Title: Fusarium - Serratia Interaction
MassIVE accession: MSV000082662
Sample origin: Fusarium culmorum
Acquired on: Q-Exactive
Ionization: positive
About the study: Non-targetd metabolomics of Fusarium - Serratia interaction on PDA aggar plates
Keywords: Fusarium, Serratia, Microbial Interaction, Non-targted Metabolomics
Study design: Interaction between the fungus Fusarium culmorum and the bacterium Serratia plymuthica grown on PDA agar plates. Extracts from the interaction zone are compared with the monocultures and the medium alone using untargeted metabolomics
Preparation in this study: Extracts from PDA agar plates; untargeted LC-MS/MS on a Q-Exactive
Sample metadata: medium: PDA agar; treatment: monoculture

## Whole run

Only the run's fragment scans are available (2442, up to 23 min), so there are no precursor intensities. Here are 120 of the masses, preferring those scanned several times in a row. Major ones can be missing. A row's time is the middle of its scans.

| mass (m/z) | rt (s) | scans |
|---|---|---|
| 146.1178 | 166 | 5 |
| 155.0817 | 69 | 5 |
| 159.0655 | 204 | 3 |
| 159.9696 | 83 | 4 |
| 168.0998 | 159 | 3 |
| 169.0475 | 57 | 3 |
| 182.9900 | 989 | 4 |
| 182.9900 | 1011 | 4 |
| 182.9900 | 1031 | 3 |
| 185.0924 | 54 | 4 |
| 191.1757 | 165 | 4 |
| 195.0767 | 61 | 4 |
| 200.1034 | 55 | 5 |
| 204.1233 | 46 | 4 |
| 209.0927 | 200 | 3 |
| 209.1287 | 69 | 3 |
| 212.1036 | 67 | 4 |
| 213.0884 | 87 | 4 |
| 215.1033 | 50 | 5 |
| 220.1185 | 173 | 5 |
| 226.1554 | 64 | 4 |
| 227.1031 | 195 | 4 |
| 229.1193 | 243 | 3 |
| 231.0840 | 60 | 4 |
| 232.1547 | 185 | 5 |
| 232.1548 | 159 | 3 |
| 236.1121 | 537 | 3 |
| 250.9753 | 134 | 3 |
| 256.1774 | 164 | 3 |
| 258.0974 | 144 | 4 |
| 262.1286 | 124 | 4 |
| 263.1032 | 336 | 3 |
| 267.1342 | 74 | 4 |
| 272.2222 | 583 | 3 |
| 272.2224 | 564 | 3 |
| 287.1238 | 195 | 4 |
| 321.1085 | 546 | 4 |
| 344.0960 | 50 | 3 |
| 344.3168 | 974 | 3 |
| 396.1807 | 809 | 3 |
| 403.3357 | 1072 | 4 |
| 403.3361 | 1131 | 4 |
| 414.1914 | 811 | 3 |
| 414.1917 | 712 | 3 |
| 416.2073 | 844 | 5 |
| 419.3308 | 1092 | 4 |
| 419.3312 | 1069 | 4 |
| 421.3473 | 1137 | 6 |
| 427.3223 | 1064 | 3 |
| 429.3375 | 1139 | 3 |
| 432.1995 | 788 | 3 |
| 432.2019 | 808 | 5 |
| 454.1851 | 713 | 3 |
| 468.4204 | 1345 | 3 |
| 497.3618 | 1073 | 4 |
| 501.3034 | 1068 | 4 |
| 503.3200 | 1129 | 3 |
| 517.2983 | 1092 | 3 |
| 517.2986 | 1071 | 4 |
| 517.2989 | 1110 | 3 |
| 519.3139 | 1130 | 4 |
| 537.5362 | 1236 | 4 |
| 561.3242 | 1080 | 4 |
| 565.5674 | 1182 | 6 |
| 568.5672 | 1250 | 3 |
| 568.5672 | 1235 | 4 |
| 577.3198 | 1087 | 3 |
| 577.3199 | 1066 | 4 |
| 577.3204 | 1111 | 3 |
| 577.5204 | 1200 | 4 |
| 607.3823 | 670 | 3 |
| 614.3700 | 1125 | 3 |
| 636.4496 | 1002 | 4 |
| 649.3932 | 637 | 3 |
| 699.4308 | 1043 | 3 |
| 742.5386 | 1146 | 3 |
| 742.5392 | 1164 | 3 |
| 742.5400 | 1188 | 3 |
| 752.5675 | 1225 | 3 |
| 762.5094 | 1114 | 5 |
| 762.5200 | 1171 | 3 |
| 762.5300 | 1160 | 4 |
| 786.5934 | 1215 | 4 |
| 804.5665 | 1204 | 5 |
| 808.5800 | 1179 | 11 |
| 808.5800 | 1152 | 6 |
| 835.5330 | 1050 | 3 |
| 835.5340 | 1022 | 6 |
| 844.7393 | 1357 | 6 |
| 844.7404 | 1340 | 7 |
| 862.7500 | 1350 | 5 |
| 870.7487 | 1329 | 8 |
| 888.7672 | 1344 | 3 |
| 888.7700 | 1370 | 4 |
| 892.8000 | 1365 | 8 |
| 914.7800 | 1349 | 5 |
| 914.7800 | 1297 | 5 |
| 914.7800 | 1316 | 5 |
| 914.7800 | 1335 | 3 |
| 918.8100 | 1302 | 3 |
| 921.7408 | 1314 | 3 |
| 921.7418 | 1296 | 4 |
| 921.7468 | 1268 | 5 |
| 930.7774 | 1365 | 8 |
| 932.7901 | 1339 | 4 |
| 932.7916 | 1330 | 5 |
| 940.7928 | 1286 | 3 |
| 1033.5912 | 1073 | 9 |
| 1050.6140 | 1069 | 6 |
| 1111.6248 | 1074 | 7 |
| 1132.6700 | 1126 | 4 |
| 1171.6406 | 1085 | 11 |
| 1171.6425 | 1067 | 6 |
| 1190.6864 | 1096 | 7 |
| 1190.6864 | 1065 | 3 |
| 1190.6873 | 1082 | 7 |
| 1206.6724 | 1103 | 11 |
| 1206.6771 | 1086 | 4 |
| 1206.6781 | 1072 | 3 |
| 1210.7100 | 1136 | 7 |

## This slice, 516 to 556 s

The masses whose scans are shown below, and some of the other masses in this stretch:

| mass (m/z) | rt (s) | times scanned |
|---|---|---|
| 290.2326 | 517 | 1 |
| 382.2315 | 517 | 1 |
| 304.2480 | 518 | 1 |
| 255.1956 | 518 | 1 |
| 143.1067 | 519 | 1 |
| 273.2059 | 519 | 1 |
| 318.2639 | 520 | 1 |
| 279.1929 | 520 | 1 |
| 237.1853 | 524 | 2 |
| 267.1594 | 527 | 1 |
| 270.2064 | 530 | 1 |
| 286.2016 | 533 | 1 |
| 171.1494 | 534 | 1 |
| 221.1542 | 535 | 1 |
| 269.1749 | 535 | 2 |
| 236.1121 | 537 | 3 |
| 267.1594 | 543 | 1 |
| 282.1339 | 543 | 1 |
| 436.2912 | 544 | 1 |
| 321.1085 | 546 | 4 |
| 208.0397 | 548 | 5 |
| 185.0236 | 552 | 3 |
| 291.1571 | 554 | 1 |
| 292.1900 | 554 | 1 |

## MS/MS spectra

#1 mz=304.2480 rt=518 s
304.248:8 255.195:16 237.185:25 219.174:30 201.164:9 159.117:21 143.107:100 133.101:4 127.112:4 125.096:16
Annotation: Assigned product ions: 237.185 C15H25O2+, 219.174 C15H23O+, 159.117 C12H15+, 143.107 C8H15O2+. Tentative composition C16H34NO4+.

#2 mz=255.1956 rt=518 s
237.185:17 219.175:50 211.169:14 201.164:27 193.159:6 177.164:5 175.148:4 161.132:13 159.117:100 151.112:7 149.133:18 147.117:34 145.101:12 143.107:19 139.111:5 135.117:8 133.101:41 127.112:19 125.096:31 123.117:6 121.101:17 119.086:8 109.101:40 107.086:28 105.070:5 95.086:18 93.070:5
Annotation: The ion is C15H27O3+.

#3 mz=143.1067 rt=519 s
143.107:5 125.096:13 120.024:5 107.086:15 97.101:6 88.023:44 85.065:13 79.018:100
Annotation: Precursor loses H2O to 125.096, 2 H2O to 107.086. Peaks explained: 125.096 C8H13O+, 107.086 C8H11+, 97.101 C7H13+, 85.065 C5H9O+. C8H15O2+; most likely C8H14O2 as [M+H]+. No structure assigned. Much of the strong signal is not assigned to this ion.

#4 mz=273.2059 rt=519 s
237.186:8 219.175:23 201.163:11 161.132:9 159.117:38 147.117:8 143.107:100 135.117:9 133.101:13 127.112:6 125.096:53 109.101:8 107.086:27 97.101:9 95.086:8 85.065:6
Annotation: C15H29O4+; most likely C15H28O4 as [M+H]+. No structure assigned. Likely class: Prenol lipids.
Possible structures for C15H28O4 [M+H]+ (probability): 5-hydroxyepicyclonerodiol oxide, CC1C(C2(C)CCC(C(C)(C)O)O2)C(O)CC1(C)O: 0.24; none of these: 0.76

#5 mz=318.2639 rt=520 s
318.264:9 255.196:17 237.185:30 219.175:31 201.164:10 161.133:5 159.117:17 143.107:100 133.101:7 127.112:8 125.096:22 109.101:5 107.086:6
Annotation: Fragments: 219.175 C15H23O+, 143.107 C8H15O2+. Tentative composition C17H36NO4+.

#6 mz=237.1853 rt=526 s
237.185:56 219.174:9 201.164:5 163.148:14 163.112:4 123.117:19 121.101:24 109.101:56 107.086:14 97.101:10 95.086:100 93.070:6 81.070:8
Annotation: Elutes with scan 4, and the two masses fit one molecule, C15H28O4, as [M+H]+ there and [M+H-2H2O]+ here. So this ion is probably C15H25O2+.

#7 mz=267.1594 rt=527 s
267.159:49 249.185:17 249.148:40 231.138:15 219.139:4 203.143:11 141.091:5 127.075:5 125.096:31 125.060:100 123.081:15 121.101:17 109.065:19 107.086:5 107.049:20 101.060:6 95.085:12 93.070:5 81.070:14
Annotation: The ion is C15H23O4+.

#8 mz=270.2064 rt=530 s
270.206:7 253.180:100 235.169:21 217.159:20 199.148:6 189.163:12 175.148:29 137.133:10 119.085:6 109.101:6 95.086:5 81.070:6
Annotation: Peaks explained: 253.180 C15H25O3+, 235.169 C15H23O2+, 175.148 C13H19+. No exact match. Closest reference: Oxandrolone, CC12COC(=O)CC1CCC1C2CCC2(C)C1CCC2(C)O ([M+NH4]+ 324.2533), shifted by -54.0470 (-C4H6). That gives C15H24O3 ([M+NH4]+). Treat the relationship as a lead only.

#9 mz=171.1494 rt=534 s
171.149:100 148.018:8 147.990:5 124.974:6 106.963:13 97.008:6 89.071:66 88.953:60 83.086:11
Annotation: C9H19N2O+; most likely C9H18N2O as [M+H]+. No structure assigned.

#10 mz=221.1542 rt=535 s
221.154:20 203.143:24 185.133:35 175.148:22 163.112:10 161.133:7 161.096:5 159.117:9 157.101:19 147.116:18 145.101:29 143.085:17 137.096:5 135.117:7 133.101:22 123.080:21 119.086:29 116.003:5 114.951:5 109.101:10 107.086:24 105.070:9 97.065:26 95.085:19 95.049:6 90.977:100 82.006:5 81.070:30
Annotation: Precursor loses H2O to 203.143, 2 H2O to 185.133, CH2O2 to 175.148. The ion is C14H21O2+.

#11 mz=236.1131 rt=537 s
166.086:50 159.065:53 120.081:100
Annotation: The ion is C9H18NO6+.

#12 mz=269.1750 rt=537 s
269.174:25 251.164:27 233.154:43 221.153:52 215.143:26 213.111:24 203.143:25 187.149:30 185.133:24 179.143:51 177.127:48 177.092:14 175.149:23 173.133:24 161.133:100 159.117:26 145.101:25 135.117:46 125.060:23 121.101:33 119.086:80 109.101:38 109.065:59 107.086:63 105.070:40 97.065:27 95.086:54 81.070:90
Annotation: The ion is C15H25O4+.

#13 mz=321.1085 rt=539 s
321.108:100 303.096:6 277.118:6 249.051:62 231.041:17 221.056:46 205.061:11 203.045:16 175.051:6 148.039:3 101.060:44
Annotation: C15H17N2O6+; most likely C15H16N2O6 as [M+H]+. No structure assigned. Likely class: Pyridines and derivatives.

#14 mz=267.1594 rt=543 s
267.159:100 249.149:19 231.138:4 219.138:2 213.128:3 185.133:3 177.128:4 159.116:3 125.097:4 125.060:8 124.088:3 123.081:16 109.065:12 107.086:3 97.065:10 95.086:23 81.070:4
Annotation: Assigned product ions: 249.149 C15H21O3+, 123.081 C8H11O+, 95.086 C7H11+. Putatively Sambucinol (C15H22O4, [M+H]+): CC1=CC23OC4C(O)CC(C)(C4(CO)O2)C3(C)CC1

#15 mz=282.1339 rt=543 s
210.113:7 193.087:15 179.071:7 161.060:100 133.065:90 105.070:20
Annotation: Tentative composition C14H20NO5+.

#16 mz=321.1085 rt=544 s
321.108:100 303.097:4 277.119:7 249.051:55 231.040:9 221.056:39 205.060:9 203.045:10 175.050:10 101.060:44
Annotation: Assigned ions: 249.051 C11H9N2O5+, 231.040 C11H7N2O4+, 221.056 C10H9N2O4+, 203.045 C10H7N2O3+, 175.050 C9H7N2O2+, 101.060 C5H9O2+. C15H17N2O6+; most likely C15H16N2O6 as [M+H]+. No structure assigned. Likely class: Pyridines and derivatives.

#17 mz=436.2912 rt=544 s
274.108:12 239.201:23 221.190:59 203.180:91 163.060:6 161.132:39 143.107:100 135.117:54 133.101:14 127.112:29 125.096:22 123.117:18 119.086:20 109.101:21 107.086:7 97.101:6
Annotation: Assigned product ions: 221.190 C15H25O+, 203.180 C15H23+, 143.107 C8H15O2+. C21H42NO8+; most likely C21H38O8 as [M+NH4]+. No structure assigned.

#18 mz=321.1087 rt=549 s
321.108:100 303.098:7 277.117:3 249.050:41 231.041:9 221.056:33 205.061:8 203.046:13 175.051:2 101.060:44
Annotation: C15H17N2O6+; most likely C15H16N2O6 as [M+H]+. No structure assigned. Likely class: Pyridines and derivatives.

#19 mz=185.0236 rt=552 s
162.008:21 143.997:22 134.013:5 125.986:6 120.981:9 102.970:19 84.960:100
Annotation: Likely calcium adduct ion: CaC5H9N2O3+.

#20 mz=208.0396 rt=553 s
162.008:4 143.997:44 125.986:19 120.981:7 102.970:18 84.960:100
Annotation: Likely calcium adduct ion: CaC7H10N3O2+.

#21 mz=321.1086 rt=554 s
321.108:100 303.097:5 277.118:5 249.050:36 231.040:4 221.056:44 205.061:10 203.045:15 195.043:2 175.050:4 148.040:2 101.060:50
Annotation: C15H17N2O6+; most likely C15H16N2O6 as [M+H]+. No structure assigned. Likely class: Pyridines and derivatives.

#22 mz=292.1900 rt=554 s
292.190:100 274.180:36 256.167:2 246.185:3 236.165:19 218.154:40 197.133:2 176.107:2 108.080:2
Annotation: Peaks explained: 274.180 C17H24NO2+, 218.154 C14H20NO+. Tentative composition C17H26NO3+.
Possible structures for C17H25NO3 [M+H]+ (probability): CCC1C2CCCC(=O)N3CCC(C4C(C)C(=O)OC14)C23: 0.11; none of these: 0.89

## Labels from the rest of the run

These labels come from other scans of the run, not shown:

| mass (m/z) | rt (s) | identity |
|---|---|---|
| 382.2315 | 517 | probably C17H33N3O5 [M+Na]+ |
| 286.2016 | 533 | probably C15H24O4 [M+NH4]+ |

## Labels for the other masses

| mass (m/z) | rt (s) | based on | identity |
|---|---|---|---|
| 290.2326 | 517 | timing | probably [M+NH4]+ of the molecule that gives 273.2059 (C15H28O4) |
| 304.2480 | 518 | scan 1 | tentatively C16H34NO4+ |
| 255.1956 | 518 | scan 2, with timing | probably [M+H-H2O]+ of the molecule that gives 273.2059 (C15H28O4) |
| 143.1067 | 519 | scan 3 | probably C8H14O2 [M+H]+ (the spectrum may be mixed) |
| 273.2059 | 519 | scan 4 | probably C15H28O4 [M+H]+ |
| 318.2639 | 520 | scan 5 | tentatively C17H36NO4+ |
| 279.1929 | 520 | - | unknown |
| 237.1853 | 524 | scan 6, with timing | probably [M+H-2H2O]+ of the molecule that gives 273.2059 (C15H28O4) |
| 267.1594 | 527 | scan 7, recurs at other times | C15H23O4+ (perhaps background, or a peak's tail) |
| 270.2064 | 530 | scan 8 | probably C15H24O3 [M+NH4]+ |
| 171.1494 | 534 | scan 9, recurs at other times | probably C9H18N2O [M+H]+ (perhaps background, or a peak's tail) |
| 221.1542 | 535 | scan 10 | C14H21O2+ |
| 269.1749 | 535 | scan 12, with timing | probably [M+H]+ of the molecule that gives 286.2016 (C15H24O4) |
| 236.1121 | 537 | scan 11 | C9H18NO6+ |
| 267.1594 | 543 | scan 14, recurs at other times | putatively Sambucinol, C15H22O4 [M+H]+ (perhaps background, or a peak's tail) |
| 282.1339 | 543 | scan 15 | tentatively C14H20NO5+ |
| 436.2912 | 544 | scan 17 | probably C21H38O8 [M+NH4]+ |
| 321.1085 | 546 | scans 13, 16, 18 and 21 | probably C15H16N2O6 [M+H]+ |
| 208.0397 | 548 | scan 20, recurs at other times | probably a calcium adduct ion (perhaps background, or a peak's tail) |
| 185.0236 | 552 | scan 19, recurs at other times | probably a calcium adduct ion (perhaps background, or a peak's tail) |
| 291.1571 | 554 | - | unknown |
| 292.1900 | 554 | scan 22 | tentatively C17H26NO3+ |

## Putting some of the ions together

- At 519 s, 4 masses probably come from one molecule, C15H28O4: 273.2059 [M+H]+, 290.2326 [M+NH4]+, 255.1956 [M+H-H2O]+ and 237.1853 [M+H-2H2O]+.
- At 533 s, 2 masses probably come from one molecule, C15H24O4: 286.2016 [M+NH4]+ and 269.1749 [M+H]+.